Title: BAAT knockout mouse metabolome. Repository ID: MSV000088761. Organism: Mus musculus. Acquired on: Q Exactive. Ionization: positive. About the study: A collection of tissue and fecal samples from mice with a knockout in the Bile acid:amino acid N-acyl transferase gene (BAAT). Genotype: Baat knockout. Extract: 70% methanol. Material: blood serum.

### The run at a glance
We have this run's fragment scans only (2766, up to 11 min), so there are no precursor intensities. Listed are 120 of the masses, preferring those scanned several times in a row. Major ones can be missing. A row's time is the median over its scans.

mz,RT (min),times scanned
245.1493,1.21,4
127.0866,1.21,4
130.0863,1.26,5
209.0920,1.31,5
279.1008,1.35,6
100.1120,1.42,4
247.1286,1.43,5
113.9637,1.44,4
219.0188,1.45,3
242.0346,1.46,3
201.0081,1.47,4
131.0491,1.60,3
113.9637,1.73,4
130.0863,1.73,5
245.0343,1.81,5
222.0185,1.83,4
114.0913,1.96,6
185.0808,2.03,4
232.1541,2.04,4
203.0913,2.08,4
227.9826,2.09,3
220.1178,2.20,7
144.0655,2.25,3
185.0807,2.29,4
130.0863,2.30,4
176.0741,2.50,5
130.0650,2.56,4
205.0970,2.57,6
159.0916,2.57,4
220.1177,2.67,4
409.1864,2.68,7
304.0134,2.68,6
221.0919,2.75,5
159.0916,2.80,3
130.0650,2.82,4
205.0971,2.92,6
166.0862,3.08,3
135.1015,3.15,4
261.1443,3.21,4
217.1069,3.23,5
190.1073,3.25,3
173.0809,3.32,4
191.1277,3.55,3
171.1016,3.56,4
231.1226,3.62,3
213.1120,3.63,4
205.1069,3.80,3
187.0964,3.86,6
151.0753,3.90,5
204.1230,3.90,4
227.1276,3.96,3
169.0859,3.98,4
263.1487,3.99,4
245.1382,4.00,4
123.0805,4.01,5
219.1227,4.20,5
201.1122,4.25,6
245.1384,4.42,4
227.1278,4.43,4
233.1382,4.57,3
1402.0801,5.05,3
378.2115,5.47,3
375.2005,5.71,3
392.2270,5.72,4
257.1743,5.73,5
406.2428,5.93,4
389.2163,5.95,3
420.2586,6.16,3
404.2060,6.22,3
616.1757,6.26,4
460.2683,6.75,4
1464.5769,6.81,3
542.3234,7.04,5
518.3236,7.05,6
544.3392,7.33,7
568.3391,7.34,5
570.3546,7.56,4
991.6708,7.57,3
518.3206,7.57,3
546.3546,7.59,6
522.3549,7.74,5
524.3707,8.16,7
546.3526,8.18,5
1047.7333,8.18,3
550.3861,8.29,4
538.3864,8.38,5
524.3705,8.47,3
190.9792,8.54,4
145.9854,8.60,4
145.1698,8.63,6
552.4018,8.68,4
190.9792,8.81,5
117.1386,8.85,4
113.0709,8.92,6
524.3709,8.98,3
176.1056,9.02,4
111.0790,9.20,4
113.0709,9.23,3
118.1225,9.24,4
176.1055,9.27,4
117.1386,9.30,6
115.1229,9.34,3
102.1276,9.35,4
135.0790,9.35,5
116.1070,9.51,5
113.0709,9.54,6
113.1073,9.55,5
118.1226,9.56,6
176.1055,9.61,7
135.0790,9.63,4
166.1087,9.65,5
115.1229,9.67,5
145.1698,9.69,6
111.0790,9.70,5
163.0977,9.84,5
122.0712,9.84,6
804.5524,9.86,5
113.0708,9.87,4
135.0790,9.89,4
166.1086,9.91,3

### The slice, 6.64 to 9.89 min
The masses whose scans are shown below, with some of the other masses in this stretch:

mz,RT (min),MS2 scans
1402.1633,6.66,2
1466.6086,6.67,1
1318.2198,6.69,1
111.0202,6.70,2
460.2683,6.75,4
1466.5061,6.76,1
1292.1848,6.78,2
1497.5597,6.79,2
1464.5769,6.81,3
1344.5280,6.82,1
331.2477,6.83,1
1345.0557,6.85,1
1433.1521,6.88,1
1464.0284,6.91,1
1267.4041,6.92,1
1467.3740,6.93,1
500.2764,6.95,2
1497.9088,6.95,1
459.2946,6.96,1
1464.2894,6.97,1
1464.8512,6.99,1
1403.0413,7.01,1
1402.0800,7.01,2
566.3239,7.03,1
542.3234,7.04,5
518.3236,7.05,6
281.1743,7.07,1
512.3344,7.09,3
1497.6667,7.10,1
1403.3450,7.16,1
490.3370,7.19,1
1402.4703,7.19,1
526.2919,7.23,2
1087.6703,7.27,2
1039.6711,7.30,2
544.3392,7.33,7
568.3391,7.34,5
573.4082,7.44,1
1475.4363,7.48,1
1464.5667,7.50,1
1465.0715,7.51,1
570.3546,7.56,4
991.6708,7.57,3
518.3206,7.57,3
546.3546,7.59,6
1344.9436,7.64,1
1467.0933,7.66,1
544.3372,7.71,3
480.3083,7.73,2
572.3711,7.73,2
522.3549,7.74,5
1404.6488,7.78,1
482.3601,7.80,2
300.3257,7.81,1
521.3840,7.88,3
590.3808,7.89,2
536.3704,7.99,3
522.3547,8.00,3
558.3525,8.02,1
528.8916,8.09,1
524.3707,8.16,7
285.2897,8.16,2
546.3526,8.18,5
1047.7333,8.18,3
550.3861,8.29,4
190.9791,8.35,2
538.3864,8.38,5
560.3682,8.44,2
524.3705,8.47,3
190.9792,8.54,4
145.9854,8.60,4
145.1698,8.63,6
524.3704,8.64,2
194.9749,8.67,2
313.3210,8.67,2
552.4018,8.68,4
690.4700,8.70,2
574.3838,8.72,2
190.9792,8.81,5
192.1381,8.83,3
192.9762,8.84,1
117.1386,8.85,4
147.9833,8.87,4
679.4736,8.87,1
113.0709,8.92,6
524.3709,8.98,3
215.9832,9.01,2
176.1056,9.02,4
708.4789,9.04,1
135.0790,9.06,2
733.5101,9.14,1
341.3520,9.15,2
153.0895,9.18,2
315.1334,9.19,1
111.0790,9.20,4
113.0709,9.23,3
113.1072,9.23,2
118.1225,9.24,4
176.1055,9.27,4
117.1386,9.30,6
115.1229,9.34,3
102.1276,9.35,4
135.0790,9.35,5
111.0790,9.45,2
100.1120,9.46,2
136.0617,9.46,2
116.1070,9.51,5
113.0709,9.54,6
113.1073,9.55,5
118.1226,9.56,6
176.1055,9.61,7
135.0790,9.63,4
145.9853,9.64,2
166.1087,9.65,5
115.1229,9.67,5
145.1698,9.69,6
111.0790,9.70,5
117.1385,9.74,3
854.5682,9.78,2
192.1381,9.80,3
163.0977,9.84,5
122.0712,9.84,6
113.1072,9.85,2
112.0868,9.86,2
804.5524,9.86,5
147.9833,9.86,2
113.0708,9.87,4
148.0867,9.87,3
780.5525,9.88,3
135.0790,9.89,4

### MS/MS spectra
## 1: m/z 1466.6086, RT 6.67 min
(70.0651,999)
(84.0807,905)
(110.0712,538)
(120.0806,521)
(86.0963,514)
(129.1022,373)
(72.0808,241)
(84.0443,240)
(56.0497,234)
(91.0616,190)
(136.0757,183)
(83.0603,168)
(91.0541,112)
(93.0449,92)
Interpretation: Small ions: 136.0757 C8H10NO+, 129.1022 C6H13N2O+, 120.0806 C8H10N+, 110.0712 C5H8N3+, 93.0449 C5H5N2+, 91.0541 C7H7+, 86.0963 C5H12N+, 84.0807 C5H10N+, 84.0443 C4H6NO+, 83.0603 C4H7N2+, 72.0808 C4H10N+, 70.0651 C4H8N+, 56.0497 C3H6N+. Possible markers: 136.0757 (tyrosine immonium), 120.0806 (phenylalanine immonium), 110.0712 (histidine immonium).

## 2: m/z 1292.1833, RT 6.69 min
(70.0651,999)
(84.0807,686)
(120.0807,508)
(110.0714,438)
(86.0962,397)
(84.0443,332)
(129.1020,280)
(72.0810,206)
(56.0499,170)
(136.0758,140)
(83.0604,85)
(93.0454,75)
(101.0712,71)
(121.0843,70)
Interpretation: Small ions: 136.0758 C8H10NO+, 129.1020 C6H13N2O+, 120.0807 C8H10N+, 110.0714 C5H8N3+, 101.0712 C4H9N2O+, 86.0962 C5H12N+, 84.0807 C5H10N+, 84.0443 C4H6NO+, 83.0604 C4H7N2+, 72.0810 C4H10N+, 70.0651 C4H8N+, 56.0499 C3H6N+. Possible markers: 120.0807 (phenylalanine immonium), 110.0714 (histidine immonium), 86.0962 (leucine or isoleucine immonium).

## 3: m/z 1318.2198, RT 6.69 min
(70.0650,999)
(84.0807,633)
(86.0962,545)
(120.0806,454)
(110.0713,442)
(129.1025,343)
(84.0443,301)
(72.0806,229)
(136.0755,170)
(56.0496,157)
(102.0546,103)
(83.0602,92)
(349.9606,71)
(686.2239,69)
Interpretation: Small ions: 136.0755 C8H10NO+, 129.1025 C6H13N2O+, 120.0806 C8H10N+, 110.0713 C5H8N3+, 102.0546 C4H8NO2+, 86.0962 C5H12N+, 84.0807 C5H10N+, 84.0443 C4H6NO+, 83.0602 C4H7N2+, 72.0806 C4H10N+, 70.0650 C4H8N+, 56.0496 C3H6N+. Possible markers: 136.0755 (tyrosine immonium), 120.0806 (phenylalanine immonium), 110.0713 (histidine immonium).

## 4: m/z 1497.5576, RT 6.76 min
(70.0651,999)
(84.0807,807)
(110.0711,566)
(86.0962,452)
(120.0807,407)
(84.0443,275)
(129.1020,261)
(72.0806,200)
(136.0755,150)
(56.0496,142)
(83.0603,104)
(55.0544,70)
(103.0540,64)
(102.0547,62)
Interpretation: Small ions: 136.0755 C8H10NO+, 129.1020 C6H13N2O+, 120.0807 C8H10N+, 110.0711 C5H8N3+, 103.0540 C8H7+, 102.0547 C4H8NO2+, 86.0962 C5H12N+, 84.0807 C5H10N+, 84.0443 C4H6NO+, 83.0603 C4H7N2+, 72.0806 C4H10N+, 70.0651 C4H8N+, 56.0496 C3H6N+, 55.0544 C4H7+. Possible markers: 120.0807 (phenylalanine immonium), 110.0711 (histidine immonium), 86.0962 (leucine or isoleucine immonium).

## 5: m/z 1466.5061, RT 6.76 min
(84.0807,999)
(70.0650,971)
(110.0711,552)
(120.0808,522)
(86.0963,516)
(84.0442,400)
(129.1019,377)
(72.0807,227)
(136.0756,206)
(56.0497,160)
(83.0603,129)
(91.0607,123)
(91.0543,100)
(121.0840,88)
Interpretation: Small ions: 136.0756 C8H10NO+, 129.1019 C6H13N2O+, 120.0808 C8H10N+, 110.0711 C5H8N3+, 91.0543 C7H7+, 86.0963 C5H12N+, 84.0807 C5H10N+, 84.0442 C4H6NO+, 83.0603 C4H7N2+, 72.0807 C4H10N+, 70.0650 C4H8N+, 56.0497 C3H6N+. Possible markers: 136.0756 (tyrosine immonium), 120.0808 (phenylalanine immonium), 110.0711 (histidine immonium).

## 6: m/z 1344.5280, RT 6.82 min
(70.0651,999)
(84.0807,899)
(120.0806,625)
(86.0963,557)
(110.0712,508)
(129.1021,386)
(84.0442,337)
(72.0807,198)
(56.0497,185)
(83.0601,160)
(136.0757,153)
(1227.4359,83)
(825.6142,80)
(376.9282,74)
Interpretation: Small ions: 136.0757 C8H10NO+, 129.1021 C6H13N2O+, 120.0806 C8H10N+, 110.0712 C5H8N3+, 86.0963 C5H12N+, 84.0807 C5H10N+, 84.0442 C4H6NO+, 83.0601 C4H7N2+, 72.0807 C4H10N+, 70.0651 C4H8N+, 56.0497 C3H6N+. Possible markers: 136.0757 (tyrosine immonium), 120.0806 (phenylalanine immonium), 110.0712 (histidine immonium).

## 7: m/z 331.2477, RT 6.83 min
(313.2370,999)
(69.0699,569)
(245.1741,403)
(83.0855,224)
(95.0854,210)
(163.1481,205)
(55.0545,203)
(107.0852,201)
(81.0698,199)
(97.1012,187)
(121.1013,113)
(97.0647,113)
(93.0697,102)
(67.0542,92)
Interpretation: Likely formula C18H34O5 ([M+H]+, ion C18H35O5+). Estimated probability 0.99.
Annotated peaks: 55.0545 C4H7+; 67.0542 C5H7+; 69.0699 C5H9+; 81.0698 C6H9+; 83.0855 C6H11+; 93.0697 C7H9+; 95.0854 C7H11+; 97.0647 C6H9O+; 97.1012 C7H13+; 107.0852 C8H11+; 121.1013 C9H13+; 163.1481 C12H19+; 245.1741 C13H25O4+ (C5H10O lost); 313.2370 C18H33O4+ (H2O lost)
Candidates for C18H34O5 [M+H]+, with the chance of each: CC(C)(CO)COC(=O)CCCCCCCCCCCC(=O)O (in silico): 0.19; 12-(6-hydroxyhexanoyloxy)dodecanoic acid, O=C(O)CCCCCCCCCCCOC(=O)CCCCCO: 0.05; 13-(5-hydroxypentoxy)-13-oxotridecanoic acid, O=C(O)CCCCCCCCCCCC(=O)OCCCCCO: 0.04; something else: 0.72

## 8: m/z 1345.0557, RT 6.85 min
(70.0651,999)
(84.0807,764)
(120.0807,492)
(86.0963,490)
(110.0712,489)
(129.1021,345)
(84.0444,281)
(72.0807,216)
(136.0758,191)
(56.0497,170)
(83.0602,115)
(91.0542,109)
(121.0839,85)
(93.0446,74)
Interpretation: Small ions: 136.0758 C8H10NO+, 129.1021 C6H13N2O+, 120.0807 C8H10N+, 110.0712 C5H8N3+, 93.0446 C5H5N2+, 91.0542 C7H7+, 86.0963 C5H12N+, 84.0807 C5H10N+, 84.0444 C4H6NO+, 83.0602 C4H7N2+, 72.0807 C4H10N+, 70.0651 C4H8N+, 56.0497 C3H6N+. Possible markers: 136.0758 (tyrosine immonium), 120.0807 (phenylalanine immonium), 110.0712 (histidine immonium).

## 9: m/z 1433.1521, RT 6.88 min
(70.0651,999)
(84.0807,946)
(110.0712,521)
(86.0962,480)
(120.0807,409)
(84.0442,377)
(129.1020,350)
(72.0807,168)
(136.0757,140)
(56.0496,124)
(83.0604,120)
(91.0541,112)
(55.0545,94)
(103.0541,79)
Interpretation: Small ions: 136.0757 C8H10NO+, 129.1020 C6H13N2O+, 120.0807 C8H10N+, 110.0712 C5H8N3+, 103.0541 C8H7+, 91.0541 C7H7+, 86.0962 C5H12N+, 84.0807 C5H10N+, 84.0442 C4H6NO+, 83.0604 C4H7N2+, 72.0807 C4H10N+, 70.0651 C4H8N+, 56.0496 C3H6N+, 55.0545 C4H7+. Possible markers: 120.0807 (phenylalanine immonium), 110.0712 (histidine immonium), 86.0962 (leucine or isoleucine immonium).

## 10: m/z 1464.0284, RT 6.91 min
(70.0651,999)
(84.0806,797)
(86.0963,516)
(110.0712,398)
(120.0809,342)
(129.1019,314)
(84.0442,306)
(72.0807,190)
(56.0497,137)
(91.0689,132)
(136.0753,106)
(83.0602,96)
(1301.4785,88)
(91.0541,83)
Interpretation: Small ions: 136.0753 C8H10NO+, 129.1019 C6H13N2O+, 120.0809 C8H10N+, 110.0712 C5H8N3+, 91.0541 C7H7+, 86.0963 C5H12N+, 84.0806 C5H10N+, 84.0442 C4H6NO+, 83.0602 C4H7N2+, 72.0807 C4H10N+, 70.0651 C4H8N+, 56.0497 C3H6N+. Possible markers: 120.0809 (phenylalanine immonium), 110.0712 (histidine immonium), 86.0963 (leucine or isoleucine immonium).

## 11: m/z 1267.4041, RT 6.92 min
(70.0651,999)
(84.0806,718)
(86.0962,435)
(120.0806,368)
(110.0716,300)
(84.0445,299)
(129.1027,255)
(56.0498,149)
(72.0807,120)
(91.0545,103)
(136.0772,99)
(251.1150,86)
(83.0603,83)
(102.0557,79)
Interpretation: Small ions: 129.1027 C6H13N2O+, 120.0806 C8H10N+, 91.0545 C7H7+, 86.0962 C5H12N+, 84.0806 C5H10N+, 84.0445 C4H6NO+, 83.0603 C4H7N2+, 72.0807 C4H10N+, 70.0651 C4H8N+, 56.0498 C3H6N+. Possible markers: 120.0806 (phenylalanine immonium), 86.0962 (leucine or isoleucine immonium), 84.0806 (lysine or pipecolate immonium).

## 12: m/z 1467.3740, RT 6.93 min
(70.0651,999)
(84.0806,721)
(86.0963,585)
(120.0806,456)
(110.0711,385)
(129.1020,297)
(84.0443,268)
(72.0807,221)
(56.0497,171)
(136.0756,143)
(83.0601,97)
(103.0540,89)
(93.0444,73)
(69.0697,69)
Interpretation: Small ions: 136.0756 C8H10NO+, 129.1020 C6H13N2O+, 120.0806 C8H10N+, 110.0711 C5H8N3+, 103.0540 C8H7+, 93.0444 C5H5N2+, 86.0963 C5H12N+, 84.0806 C5H10N+, 84.0443 C4H6NO+, 83.0601 C4H7N2+, 72.0807 C4H10N+, 70.0651 C4H8N+, 69.0697 C5H9+, 56.0497 C3H6N+. Possible markers: 120.0806 (phenylalanine immonium), 110.0711 (histidine immonium), 86.0963 (leucine or isoleucine immonium).

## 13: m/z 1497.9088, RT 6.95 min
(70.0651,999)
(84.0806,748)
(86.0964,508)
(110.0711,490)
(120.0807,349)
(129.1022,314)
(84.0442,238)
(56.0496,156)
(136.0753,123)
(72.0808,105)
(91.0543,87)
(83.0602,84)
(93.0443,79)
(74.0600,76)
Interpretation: Small ions: 136.0753 C8H10NO+, 129.1022 C6H13N2O+, 120.0807 C8H10N+, 110.0711 C5H8N3+, 93.0443 C5H5N2+, 91.0543 C7H7+, 86.0964 C5H12N+, 84.0806 C5H10N+, 84.0442 C4H6NO+, 83.0602 C4H7N2+, 74.0600 C3H8NO+, 72.0808 C4H10N+, 70.0651 C4H8N+, 56.0496 C3H6N+. Possible markers: 120.0807 (phenylalanine immonium), 110.0711 (histidine immonium), 86.0964 (leucine or isoleucine immonium).

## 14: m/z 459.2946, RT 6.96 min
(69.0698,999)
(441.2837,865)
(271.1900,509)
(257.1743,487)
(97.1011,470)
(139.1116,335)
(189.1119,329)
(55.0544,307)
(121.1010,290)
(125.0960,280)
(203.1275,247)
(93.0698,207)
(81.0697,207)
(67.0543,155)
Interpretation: Likely formula C24H42O8 ([M+H]+, ion C24H43O8+). Estimated probability 0.99. Class: Fatty Acyls.
Annotated peaks: 55.0544 C4H7+; 67.0543 C5H7+; 69.0698 C5H9+; 81.0697 C6H9+; 93.0698 C7H9+; 97.1011 C7H13+; 121.1010 C9H13+; 125.0960 C8H13O+; 139.1116 C9H15O+; 189.1119 C9H17O4+; 203.1275 C10H19O4+; 257.1743 C14H25O4+; 271.1900 C15H27O4+; 441.2837 C24H41O7+ (H2O lost)
Candidates for C24H42O8 [M+H]+, with the chance of each: CC(C)(COC(=O)CCCCCCCCC(=O)O)COC(=O)CCCCCCCC(=O)O (in silico): 0.20; something else: 0.80

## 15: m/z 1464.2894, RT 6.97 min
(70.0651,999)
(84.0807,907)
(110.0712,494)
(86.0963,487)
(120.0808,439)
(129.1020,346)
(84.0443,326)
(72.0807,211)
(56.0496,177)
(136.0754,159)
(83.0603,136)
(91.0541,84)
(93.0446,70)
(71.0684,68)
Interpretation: Small ions: 136.0754 C8H10NO+, 129.1020 C6H13N2O+, 120.0808 C8H10N+, 110.0712 C5H8N3+, 93.0446 C5H5N2+, 91.0541 C7H7+, 86.0963 C5H12N+, 84.0807 C5H10N+, 84.0443 C4H6NO+, 83.0603 C4H7N2+, 72.0807 C4H10N+, 70.0651 C4H8N+, 56.0496 C3H6N+. Possible markers: 136.0754 (tyrosine immonium), 120.0808 (phenylalanine immonium), 110.0712 (histidine immonium).

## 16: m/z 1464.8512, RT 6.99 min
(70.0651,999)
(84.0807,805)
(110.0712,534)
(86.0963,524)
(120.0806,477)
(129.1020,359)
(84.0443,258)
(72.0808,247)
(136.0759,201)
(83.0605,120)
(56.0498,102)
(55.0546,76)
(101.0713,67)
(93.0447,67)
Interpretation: Small ions: 136.0759 C8H10NO+, 129.1020 C6H13N2O+, 120.0806 C8H10N+, 110.0712 C5H8N3+, 101.0713 C4H9N2O+, 93.0447 C5H5N2+, 86.0963 C5H12N+, 84.0807 C5H10N+, 84.0443 C4H6NO+, 83.0605 C4H7N2+, 72.0808 C4H10N+, 70.0651 C4H8N+, 56.0498 C3H6N+, 55.0546 C4H7+. Possible markers: 136.0759 (tyrosine immonium), 120.0806 (phenylalanine immonium), 110.0712 (histidine immonium).

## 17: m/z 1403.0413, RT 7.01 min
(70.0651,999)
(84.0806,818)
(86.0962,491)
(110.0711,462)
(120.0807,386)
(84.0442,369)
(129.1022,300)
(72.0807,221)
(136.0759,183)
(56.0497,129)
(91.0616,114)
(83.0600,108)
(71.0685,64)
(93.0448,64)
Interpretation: Small ions: 136.0759 C8H10NO+, 129.1022 C6H13N2O+, 120.0807 C8H10N+, 110.0711 C5H8N3+, 93.0448 C5H5N2+, 86.0962 C5H12N+, 84.0806 C5H10N+, 84.0442 C4H6NO+, 83.0600 C4H7N2+, 72.0807 C4H10N+, 70.0651 C4H8N+, 56.0497 C3H6N+. Possible markers: 136.0759 (tyrosine immonium), 120.0807 (phenylalanine immonium), 110.0711 (histidine immonium).

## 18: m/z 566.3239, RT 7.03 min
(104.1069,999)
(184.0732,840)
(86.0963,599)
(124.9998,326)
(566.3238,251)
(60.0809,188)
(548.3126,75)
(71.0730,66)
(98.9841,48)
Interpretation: Best ion formula, uncertain: C30H49NO7P+. Estimated probability 0.51.
Annotated peaks: 60.0809 C3H10N+; 86.0963 C5H12N+; 98.9841 H4O4P+; 104.1069 C5H14NO+; 124.9998 C2H6O4P+; 184.0732 C5H15NO4P+; 548.3126 C30H47NO6P+ (H2O lost); 566.3238 C30H49NO7P+ (precursor)

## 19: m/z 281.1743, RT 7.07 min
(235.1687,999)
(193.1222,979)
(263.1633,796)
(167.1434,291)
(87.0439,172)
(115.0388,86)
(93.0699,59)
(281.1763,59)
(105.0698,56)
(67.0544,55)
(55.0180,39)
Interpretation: Likely formula C16H24O4 ([M+H]+, ion C16H25O4+). Estimated probability 0.99.
Annotated peaks: 67.0544 C5H7+; 87.0439 C4H7O2+; 93.0699 C7H9+; 105.0698 C8H9+; 115.0388 C5H7O3+; 167.1434 C11H19O+; 193.1222 C12H17O2+ (C4H8O2 lost); 235.1687 C15H23O2+ (CH2O2 lost); 263.1633 C16H23O3+ (H2O lost); 281.1763 C16H25O4+ (precursor)
Candidates for C16H24O4 [M+H]+, with the chance of each: CCCCCc1oc(C(=O)CCCC(=O)O)c(C)c1C (in silico): 0.15; something else: 0.85

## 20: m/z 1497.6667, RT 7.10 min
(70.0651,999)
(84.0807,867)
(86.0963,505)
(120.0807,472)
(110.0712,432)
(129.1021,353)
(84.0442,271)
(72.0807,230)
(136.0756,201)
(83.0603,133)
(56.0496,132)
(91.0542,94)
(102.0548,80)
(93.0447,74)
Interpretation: Small ions: 136.0756 C8H10NO+, 129.1021 C6H13N2O+, 120.0807 C8H10N+, 110.0712 C5H8N3+, 102.0548 C4H8NO2+, 93.0447 C5H5N2+, 91.0542 C7H7+, 86.0963 C5H12N+, 84.0807 C5H10N+, 84.0442 C4H6NO+, 83.0603 C4H7N2+, 72.0807 C4H10N+, 70.0651 C4H8N+, 56.0496 C3H6N+. Possible markers: 136.0756 (tyrosine immonium), 120.0807 (phenylalanine immonium), 110.0712 (histidine immonium).

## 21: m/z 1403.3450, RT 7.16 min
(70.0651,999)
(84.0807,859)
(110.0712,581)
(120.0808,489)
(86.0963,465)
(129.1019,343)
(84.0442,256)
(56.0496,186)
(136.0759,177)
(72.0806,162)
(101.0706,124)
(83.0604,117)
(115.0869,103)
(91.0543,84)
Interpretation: Small ions: 136.0759 C8H10NO+, 129.1019 C6H13N2O+, 120.0808 C8H10N+, 115.0869 C5H11N2O+, 110.0712 C5H8N3+, 101.0706 C4H9N2O+, 91.0543 C7H7+, 86.0963 C5H12N+, 84.0807 C5H10N+, 84.0442 C4H6NO+, 83.0604 C4H7N2+, 72.0806 C4H10N+, 70.0651 C4H8N+, 56.0496 C3H6N+. Possible markers: 136.0759 (tyrosine immonium), 120.0808 (phenylalanine immonium), 110.0712 (histidine immonium).

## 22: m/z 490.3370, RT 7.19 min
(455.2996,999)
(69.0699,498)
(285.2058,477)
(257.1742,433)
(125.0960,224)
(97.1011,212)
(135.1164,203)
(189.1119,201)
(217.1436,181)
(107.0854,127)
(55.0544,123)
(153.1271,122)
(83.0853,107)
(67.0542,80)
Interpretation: Likely formula C25H44O8 ([M+NH4]+, ion C25H48NO8+). Estimated probability 0.99.
Annotated peaks: 55.0544 C4H7+; 67.0542 C5H7+; 69.0699 C5H9+; 83.0853 C6H11+; 97.1011 C7H13+; 107.0854 C8H11+; 125.0960 C8H13O+; 135.1164 C10H15+; 153.1271 C10H17O+; 189.1119 C9H17O4+; 217.1436 C11H21O4+; 257.1742 C14H25O4+; 285.2058 C16H29O4+; 455.2996 C25H43O7+ (H2O + NH3 lost)
Candidates for C25H44O8 [M+NH4]+, with the chance of each: CC(C)(COC(=O)CCCCCCCCCC(=O)O)COC(=O)CCCCCCCC(=O)O (in silico): 0.14; CC(C)(COC(=O)CCCCCCCCC(=O)O)COC(=O)CCCCCCCCC(=O)O: 0.07; something else: 0.79

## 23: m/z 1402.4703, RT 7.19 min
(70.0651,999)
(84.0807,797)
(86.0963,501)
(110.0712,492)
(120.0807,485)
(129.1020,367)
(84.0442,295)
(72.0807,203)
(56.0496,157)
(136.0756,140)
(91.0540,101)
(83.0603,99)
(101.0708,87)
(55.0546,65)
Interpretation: Small ions: 136.0756 C8H10NO+, 129.1020 C6H13N2O+, 120.0807 C8H10N+, 110.0712 C5H8N3+, 101.0708 C4H9N2O+, 91.0540 C7H7+, 86.0963 C5H12N+, 84.0807 C5H10N+, 84.0442 C4H6NO+, 83.0603 C4H7N2+, 72.0807 C4H10N+, 70.0651 C4H8N+, 56.0496 C3H6N+, 55.0546 C4H7+. Possible markers: 120.0807 (phenylalanine immonium), 110.0712 (histidine immonium), 86.0963 (leucine or isoleucine immonium).

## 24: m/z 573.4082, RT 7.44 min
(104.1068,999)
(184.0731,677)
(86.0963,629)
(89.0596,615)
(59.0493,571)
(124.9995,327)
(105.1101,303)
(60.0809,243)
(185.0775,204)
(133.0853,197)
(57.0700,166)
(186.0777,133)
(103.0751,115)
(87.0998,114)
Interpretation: Small ions: 104.1068 C5H14NO+, 103.0751 C5H11O2+, 89.0596 C4H9O2+, 86.0963 C5H12N+, 60.0809 C3H10N+, 59.0493 C3H7O+, 57.0700 C4H9+. Possible markers: 104.1068 (choline), 89.0596 (polyethylene glycol unit).

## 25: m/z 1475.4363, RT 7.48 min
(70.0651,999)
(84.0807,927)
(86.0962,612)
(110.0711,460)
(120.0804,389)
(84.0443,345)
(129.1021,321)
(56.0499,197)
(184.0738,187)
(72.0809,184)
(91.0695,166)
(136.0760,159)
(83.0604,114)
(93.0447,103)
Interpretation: Small ions: 136.0760 C8H10NO+, 129.1021 C6H13N2O+, 120.0804 C8H10N+, 110.0711 C5H8N3+, 93.0447 C5H5N2+, 86.0962 C5H12N+, 84.0807 C5H10N+, 84.0443 C4H6NO+, 83.0604 C4H7N2+, 72.0809 C4H10N+, 70.0651 C4H8N+, 56.0499 C3H6N+. Possible markers: 136.0760 (tyrosine immonium), 120.0804 (phenylalanine immonium), 110.0711 (histidine immonium).

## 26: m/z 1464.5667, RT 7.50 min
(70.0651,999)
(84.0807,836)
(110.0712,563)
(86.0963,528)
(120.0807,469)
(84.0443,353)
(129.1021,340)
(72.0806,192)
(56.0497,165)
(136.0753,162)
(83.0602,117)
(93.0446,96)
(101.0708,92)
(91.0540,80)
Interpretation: Small ions: 136.0753 C8H10NO+, 129.1021 C6H13N2O+, 120.0807 C8H10N+, 110.0712 C5H8N3+, 101.0708 C4H9N2O+, 93.0446 C5H5N2+, 91.0540 C7H7+, 86.0963 C5H12N+, 84.0807 C5H10N+, 84.0443 C4H6NO+, 83.0602 C4H7N2+, 72.0806 C4H10N+, 70.0651 C4H8N+, 56.0497 C3H6N+. Possible markers: 136.0753 (tyrosine immonium), 120.0807 (phenylalanine immonium), 110.0712 (histidine immonium).

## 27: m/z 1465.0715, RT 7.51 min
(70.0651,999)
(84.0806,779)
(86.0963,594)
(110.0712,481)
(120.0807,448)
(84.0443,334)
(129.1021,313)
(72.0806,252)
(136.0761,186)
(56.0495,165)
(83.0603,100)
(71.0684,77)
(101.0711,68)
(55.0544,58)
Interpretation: Small ions: 136.0761 C8H10NO+, 129.1021 C6H13N2O+, 120.0807 C8H10N+, 110.0712 C5H8N3+, 101.0711 C4H9N2O+, 86.0963 C5H12N+, 84.0806 C5H10N+, 84.0443 C4H6NO+, 83.0603 C4H7N2+, 72.0806 C4H10N+, 70.0651 C4H8N+, 56.0495 C3H6N+, 55.0544 C4H7+. Possible markers: 136.0761 (tyrosine immonium), 120.0807 (phenylalanine immonium), 110.0712 (histidine immonium).

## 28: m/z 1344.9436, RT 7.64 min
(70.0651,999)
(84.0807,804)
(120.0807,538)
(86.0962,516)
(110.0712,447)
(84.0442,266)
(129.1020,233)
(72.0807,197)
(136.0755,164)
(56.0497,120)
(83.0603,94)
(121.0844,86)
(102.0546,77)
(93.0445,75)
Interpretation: Small ions: 136.0755 C8H10NO+, 129.1020 C6H13N2O+, 120.0807 C8H10N+, 110.0712 C5H8N3+, 102.0546 C4H8NO2+, 93.0445 C5H5N2+, 86.0962 C5H12N+, 84.0807 C5H10N+, 84.0442 C4H6NO+, 83.0603 C4H7N2+, 72.0807 C4H10N+, 70.0651 C4H8N+, 56.0497 C3H6N+. Possible markers: 136.0755 (tyrosine immonium), 120.0807 (phenylalanine immonium), 110.0712 (histidine immonium).

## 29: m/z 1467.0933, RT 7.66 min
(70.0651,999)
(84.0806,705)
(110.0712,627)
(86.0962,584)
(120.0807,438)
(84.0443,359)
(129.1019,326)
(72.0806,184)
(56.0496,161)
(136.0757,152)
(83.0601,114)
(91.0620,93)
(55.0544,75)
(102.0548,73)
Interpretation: Small ions: 136.0757 C8H10NO+, 129.1019 C6H13N2O+, 120.0807 C8H10N+, 110.0712 C5H8N3+, 102.0548 C4H8NO2+, 86.0962 C5H12N+, 84.0806 C5H10N+, 84.0443 C4H6NO+, 83.0601 C4H7N2+, 72.0806 C4H10N+, 70.0651 C4H8N+, 56.0496 C3H6N+, 55.0544 C4H7+. Possible markers: 136.0757 (tyrosine immonium), 120.0807 (phenylalanine immonium), 110.0712 (histidine immonium).

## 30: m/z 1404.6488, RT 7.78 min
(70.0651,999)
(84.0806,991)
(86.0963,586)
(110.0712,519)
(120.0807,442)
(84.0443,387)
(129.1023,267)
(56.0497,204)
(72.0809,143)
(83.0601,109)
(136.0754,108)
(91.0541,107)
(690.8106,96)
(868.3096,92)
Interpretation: Small ions: 136.0754 C8H10NO+, 129.1023 C6H13N2O+, 120.0807 C8H10N+, 110.0712 C5H8N3+, 91.0541 C7H7+, 86.0963 C5H12N+, 84.0806 C5H10N+, 84.0443 C4H6NO+, 83.0601 C4H7N2+, 72.0809 C4H10N+, 70.0651 C4H8N+, 56.0497 C3H6N+. Possible markers: 120.0807 (phenylalanine immonium), 110.0712 (histidine immonium), 86.0963 (leucine or isoleucine immonium).

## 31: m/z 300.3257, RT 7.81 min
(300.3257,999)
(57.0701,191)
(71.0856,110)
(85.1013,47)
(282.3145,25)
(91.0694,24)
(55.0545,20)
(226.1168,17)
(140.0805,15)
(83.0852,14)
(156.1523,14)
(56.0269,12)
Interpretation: Likely formula C19H41NO ([M+H]+, ion C19H42NO+). Estimated probability 0.95. Class: Organonitrogen compounds.
Annotated peaks: 55.0545 C4H7+; 57.0701 C4H9+; 71.0856 C5H11+; 83.0852 C6H11+; 85.1013 C6H13+; 282.3145 C19H40N+ (H2O lost); 300.3257 C19H42NO+ (precursor)
Candidates for C19H41NO [M+H]+, with the chance of each: N-nonadecylhydroxylamine, CCCCCCCCCCCCCCCCCCCNO: 0.16; something else: 0.84

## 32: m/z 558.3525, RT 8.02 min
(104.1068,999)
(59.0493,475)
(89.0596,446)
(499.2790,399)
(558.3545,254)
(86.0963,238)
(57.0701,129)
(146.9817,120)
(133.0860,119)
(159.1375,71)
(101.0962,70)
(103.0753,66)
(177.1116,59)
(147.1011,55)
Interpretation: Lipid LPC 19:1 (C27H54NO7P, [M+Na]+); chains and positions are not fixed. This ion alone may not settle the call. Estimated probability 0.92.
Annotated peaks: 57.0701 C4H9+; 59.0493 C3H7O+; 86.0963 C5H12N+; 101.0962 C6H13O+; 103.0753 C5H11O2+; 104.1068 C5H14NO+; 146.9817 C2H5NaO4P+; 147.1011 C7H15O3+; 159.1375 C9H19O2+; 499.2790 C24H45NaO7P+ (C3H9N lost); 558.3545 C27H54NNaO7P+ (precursor)

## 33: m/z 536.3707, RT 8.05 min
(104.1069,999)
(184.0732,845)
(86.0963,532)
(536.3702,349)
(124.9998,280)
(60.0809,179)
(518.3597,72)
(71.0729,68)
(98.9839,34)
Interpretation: Appears at about the same time as scan 32, and the two masses fit one molecule, C27H54NO7P, as [M+Na]+ there and [M+H]+ here. [M+H]+ of LPC 19:1, C27H54NO7P (rule-based lipid annotation).
Annotated peaks: 60.0809 C3H10N+; 86.0963 C5H12N+; 104.1069 C5H14NO+; 124.9998 C2H6O4P+; 184.0732 C5H15NO4P+; 518.3597 C27H53NO6P+ (H2O lost); 536.3702 C27H55NO7P+ (precursor)

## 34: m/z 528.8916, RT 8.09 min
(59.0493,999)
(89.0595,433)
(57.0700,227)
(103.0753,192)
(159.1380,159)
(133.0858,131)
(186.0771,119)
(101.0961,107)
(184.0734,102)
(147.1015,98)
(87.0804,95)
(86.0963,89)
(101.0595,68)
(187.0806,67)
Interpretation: Small ions: 159.1380 C9H19O2+, 147.1015 C7H15O3+, 133.0858 C6H13O3+, 103.0753 C5H11O2+, 101.0961 C6H13O+, 101.0595 C5H9O2+, 89.0595 C4H9O2+, 87.0804 C5H11O+, 86.0963 C5H12N+, 59.0493 C3H7O+, 57.0700 C4H9+. Possible markers: 89.0595 (polyethylene glycol unit).

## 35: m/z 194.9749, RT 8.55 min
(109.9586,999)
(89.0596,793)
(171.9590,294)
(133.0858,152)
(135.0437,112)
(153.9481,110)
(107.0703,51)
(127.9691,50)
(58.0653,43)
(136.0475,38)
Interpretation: Likely inorganic or metal-containing ion. Estimated probability 0.80.

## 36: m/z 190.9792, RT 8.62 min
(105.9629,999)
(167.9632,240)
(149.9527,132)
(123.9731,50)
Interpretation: Likely inorganic or metal-containing ion. Estimated probability 0.80.

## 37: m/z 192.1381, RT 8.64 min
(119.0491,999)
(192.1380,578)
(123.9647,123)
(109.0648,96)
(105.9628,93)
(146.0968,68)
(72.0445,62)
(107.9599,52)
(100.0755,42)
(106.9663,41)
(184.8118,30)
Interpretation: Composition C12H18NO+; not identified further. Estimated probability 0.98. Class: Benzene and substituted derivatives. A better scan would help confirm this.
Annotated peaks: 72.0445 C3H6NO+; 100.0755 C5H10NO+ (C7H8 lost); 109.0648 C7H9O+ (C5H9N lost); 119.0491 C8H7O+ (C4H11N lost); 146.0968 C10H12N+ (C2H6O lost); 192.1380 C12H18NO+ (precursor)

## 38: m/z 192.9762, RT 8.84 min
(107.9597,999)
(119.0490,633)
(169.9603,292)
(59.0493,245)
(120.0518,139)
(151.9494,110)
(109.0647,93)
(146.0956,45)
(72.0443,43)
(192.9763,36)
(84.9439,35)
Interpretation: No confident match or formula.

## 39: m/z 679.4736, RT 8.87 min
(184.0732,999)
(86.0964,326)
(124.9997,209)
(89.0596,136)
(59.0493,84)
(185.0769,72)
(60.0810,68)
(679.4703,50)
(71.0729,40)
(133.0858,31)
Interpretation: Composition C35H69NO9P+; not identified further. Estimated probability 0.93. Class: Glycerophospholipids. What was isolated is the M+1 isotope of that ion.

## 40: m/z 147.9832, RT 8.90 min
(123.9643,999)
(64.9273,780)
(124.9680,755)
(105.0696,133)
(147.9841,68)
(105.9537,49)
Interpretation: Likely inorganic or metal-containing ion. Estimated probability 0.80.

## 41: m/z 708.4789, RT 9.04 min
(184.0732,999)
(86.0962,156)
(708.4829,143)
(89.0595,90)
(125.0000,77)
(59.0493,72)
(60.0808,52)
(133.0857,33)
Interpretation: Composition C36H71NO10P+; not identified further. Estimated probability 0.97. Class: Glycerophospholipids.
Annotated peaks: 59.0493 C3H7O+; 60.0808 C3H10N+; 86.0962 C5H12N+; 125.0000 C2H6O4P+; 184.0732 C5H15NO4P+; 708.4829 C36H71NO10P+ (precursor)

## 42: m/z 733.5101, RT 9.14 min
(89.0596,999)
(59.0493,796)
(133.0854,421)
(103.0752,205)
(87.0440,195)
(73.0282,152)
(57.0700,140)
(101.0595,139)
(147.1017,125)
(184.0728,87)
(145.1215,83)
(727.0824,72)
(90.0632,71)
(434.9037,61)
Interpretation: Best ion formula, uncertain: C41H75NaO7P+. This ion alone may not settle the call. Estimated probability 0.51.
Annotated peaks: 57.0700 C4H9+; 59.0493 C3H7O+; 73.0282 C3H5O2+; 87.0440 C4H7O2+; 101.0595 C5H9O2+; 103.0752 C5H11O2+; 145.1215 C8H17O2+; 147.1017 C7H15O3+

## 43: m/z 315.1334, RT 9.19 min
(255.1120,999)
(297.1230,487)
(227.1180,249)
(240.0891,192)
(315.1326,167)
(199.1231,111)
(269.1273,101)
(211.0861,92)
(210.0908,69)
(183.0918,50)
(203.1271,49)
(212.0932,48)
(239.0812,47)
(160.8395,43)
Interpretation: Likely formula C17H18N2O4 ([M+H]+, ion C17H19N2O4+). Estimated probability 0.95.
Annotated peaks: 183.0918 C12H11N2+; 199.1231 C13H15N2+; 210.0908 C14H12NO+; 211.0861 C13H11N2O+; 227.1180 C14H15N2O+ (C3H4O3 lost); 239.0812 C14H11N2O2+ (C3H8O2 lost); 240.0891 C14H12N2O2+•; 255.1120 C15H15N2O2+ (C2H4O2 lost); 269.1273 C16H17N2O2+ (CH2O2 lost); 297.1230 C17H17N2O3+ (H2O lost); 315.1326 C17H19N2O4+ (precursor)

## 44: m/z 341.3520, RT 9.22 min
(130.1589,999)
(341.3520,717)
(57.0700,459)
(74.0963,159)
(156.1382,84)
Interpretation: Likely formula C21H44N2O ([M+H]+, ion C21H45N2O+). Estimated probability 0.99. Class: Organic carbonic acids and derivatives.
Annotated peaks: 57.0700 C4H9+; 74.0963 C4H12N+; 130.1589 C8H20N+; 156.1382 C9H18NO+; 341.3520 C21H45N2O+ (precursor)
Candidates for C21H44N2O [M+H]+, with the chance of each: 1,1-dibutyl-3-dodecylurea, CCCCCCCCCCCCNC(=O)N(CCCC)CCCC: 0.48; something else: 0.52

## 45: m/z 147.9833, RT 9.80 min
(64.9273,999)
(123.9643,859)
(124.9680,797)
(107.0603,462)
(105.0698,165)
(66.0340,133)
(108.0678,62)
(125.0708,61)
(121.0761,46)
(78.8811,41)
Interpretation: Likely inorganic or metal-containing ion. A better scan would help confirm this. Estimated probability 0.78.

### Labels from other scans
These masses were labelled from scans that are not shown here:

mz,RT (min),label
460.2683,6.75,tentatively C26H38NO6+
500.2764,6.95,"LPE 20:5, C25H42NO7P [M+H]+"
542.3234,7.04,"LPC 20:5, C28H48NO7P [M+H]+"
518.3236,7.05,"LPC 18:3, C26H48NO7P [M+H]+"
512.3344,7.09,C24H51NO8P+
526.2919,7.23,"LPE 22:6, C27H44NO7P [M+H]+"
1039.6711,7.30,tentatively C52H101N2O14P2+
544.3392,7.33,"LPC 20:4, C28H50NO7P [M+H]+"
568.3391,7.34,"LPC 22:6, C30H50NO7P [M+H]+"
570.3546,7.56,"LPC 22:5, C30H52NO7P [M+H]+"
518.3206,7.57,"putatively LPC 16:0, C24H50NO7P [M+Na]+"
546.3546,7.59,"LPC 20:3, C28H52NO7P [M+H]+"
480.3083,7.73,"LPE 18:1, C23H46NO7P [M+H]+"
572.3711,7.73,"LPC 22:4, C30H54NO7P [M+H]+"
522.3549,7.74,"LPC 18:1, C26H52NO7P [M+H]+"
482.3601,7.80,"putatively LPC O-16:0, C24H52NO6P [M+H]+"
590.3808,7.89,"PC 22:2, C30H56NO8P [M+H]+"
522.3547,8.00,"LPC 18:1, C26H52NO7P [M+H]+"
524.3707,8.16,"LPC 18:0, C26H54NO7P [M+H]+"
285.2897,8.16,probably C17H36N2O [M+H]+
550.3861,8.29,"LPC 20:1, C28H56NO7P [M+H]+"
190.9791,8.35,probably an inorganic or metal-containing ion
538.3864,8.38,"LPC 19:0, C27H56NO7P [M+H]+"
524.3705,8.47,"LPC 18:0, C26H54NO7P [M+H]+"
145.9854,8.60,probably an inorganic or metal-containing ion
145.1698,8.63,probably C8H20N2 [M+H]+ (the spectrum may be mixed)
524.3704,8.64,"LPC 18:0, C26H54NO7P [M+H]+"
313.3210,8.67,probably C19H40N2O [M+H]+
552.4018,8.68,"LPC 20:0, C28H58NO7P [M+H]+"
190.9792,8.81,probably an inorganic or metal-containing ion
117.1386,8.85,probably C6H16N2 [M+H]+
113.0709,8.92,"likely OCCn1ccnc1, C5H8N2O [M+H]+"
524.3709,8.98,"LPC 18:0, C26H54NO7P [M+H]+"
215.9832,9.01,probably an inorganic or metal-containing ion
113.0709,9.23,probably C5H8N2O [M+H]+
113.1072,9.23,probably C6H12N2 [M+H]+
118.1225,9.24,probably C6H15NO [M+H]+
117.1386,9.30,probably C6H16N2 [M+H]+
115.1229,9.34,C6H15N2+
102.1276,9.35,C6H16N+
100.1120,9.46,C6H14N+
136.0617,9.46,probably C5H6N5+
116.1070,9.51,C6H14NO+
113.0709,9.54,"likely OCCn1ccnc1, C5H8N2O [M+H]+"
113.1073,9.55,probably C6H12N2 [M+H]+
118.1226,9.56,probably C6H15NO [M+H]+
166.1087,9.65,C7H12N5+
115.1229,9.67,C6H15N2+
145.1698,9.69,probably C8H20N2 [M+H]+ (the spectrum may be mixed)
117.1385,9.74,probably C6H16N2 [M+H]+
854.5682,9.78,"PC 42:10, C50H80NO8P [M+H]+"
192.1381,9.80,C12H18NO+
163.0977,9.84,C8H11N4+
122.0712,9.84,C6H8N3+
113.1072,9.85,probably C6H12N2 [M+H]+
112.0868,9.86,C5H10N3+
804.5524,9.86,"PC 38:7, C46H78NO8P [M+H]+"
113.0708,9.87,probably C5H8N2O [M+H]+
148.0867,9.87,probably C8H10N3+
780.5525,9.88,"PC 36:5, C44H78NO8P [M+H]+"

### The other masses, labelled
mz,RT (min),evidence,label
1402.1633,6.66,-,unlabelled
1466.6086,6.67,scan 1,unlabelled
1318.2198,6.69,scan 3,unlabelled
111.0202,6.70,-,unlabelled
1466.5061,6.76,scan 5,unlabelled
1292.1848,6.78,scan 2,unlabelled
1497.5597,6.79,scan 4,unlabelled
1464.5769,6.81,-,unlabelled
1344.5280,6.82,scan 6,unlabelled
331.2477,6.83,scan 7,probably C18H34O5 [M+H]+
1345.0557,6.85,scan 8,unlabelled
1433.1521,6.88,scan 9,unlabelled
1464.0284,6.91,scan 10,unlabelled
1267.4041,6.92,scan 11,unlabelled
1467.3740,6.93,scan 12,unlabelled
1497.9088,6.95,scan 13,unlabelled
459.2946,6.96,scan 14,probably C24H42O8 [M+H]+
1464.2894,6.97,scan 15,unlabelled
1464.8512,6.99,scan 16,unlabelled
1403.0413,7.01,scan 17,unlabelled
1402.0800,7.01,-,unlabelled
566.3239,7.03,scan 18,tentatively C30H49NO7P+
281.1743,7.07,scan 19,probably C16H24O4 [M+H]+
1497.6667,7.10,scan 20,unlabelled
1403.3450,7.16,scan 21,unlabelled
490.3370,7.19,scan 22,probably C25H44O8 [M+NH4]+
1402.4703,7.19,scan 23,unlabelled
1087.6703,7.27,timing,probably [2M+H]+ of the molecule that gives 544.3392 (LPC 20:4)
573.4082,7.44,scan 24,unlabelled
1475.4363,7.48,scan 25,unlabelled
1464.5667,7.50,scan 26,unlabelled
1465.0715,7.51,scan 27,unlabelled
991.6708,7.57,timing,probably [2M+H]+ of the molecule that gives 518.3206 (putatively LPC 16:0)
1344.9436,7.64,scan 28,unlabelled
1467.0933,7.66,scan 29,unlabelled
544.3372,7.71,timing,probably [M+Na]+ of the molecule that gives 522.3549 (LPC 18:1)
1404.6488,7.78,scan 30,unlabelled
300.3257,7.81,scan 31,probably C19H41NO [M+H]+
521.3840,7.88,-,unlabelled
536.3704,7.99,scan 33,"LPC 19:1, C27H54NO7P [M+H]+"
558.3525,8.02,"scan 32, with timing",probably [M+Na]+ of the molecule that gives 536.3704 (LPC 19:1)
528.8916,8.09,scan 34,unlabelled
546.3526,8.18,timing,probably [M+Na]+ of the molecule that gives 524.3707 (LPC 18:0)
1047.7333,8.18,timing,probably [2M+H]+ of the molecule that gives 524.3707 (LPC 18:0)
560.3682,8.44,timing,probably [M+Na]+ of the molecule that gives 538.3864 (LPC 19:0)
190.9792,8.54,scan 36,probably an inorganic or metal-containing ion
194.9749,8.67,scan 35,probably an inorganic or metal-containing ion
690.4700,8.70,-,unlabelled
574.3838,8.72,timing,probably [M+Na]+ of the molecule that gives 552.4018 (LPC 20:0)
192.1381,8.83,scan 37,probably C12H18NO+
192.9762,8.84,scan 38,unlabelled
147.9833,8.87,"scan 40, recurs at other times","probably an inorganic or metal-containing ion (perhaps background, or a peak's tail)"
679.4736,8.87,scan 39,perhaps an isotope peak of C35H69NO9P+
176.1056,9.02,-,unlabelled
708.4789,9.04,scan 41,C36H71NO10P+
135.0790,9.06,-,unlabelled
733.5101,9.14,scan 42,tentatively C41H75NaO7P+
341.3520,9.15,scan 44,probably C21H44N2O [M+H]+
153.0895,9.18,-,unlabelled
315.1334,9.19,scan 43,probably C17H18N2O4 [M+H]+
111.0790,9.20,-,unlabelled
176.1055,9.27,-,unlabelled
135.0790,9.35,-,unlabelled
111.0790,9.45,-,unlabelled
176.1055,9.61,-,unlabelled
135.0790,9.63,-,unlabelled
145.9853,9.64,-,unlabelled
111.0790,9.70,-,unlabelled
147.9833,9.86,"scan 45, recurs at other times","probably an inorganic or metal-containing ion (perhaps background, or a peak's tail)"
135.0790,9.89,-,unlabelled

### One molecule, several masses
- At 7.33 min, 2 masses probably come from one molecule, LPC 20:4 (C28H50NO7P): 544.3392 [M+H]+ and 1087.6703 [2M+H]+.
- At 7.57 min, 2 masses probably come from one molecule, putatively LPC 16:0 (C24H50NO7P): 518.3206 [M+Na]+ and 991.6708 [2M+H]+.
- At 7.74 min, 2 masses probably come from one molecule, LPC 18:1 (C26H52NO7P): 522.3549 [M+H]+ and 544.3372 [M+Na]+.
- At 7.99 min, 2 masses probably come from one molecule, LPC 19:1 (C27H54NO7P): 536.3704 [M+H]+ and 558.3525 [M+Na]+.
- At 8.16 min, 3 masses probably come from one molecule, LPC 18:0 (C26H54NO7P): 524.3707 [M+H]+, 546.3526 [M+Na]+ and 1047.7333 [2M+H]+.
- At 8.38 min, 2 masses probably come from one molecule, LPC 19:0 (C27H56NO7P): 538.3864 [M+H]+ and 560.3682 [M+Na]+.
- At 8.68 min, 2 masses probably come from one molecule, LPC 20:0 (C28H58NO7P): 552.4018 [M+H]+ and 574.3838 [M+Na]+.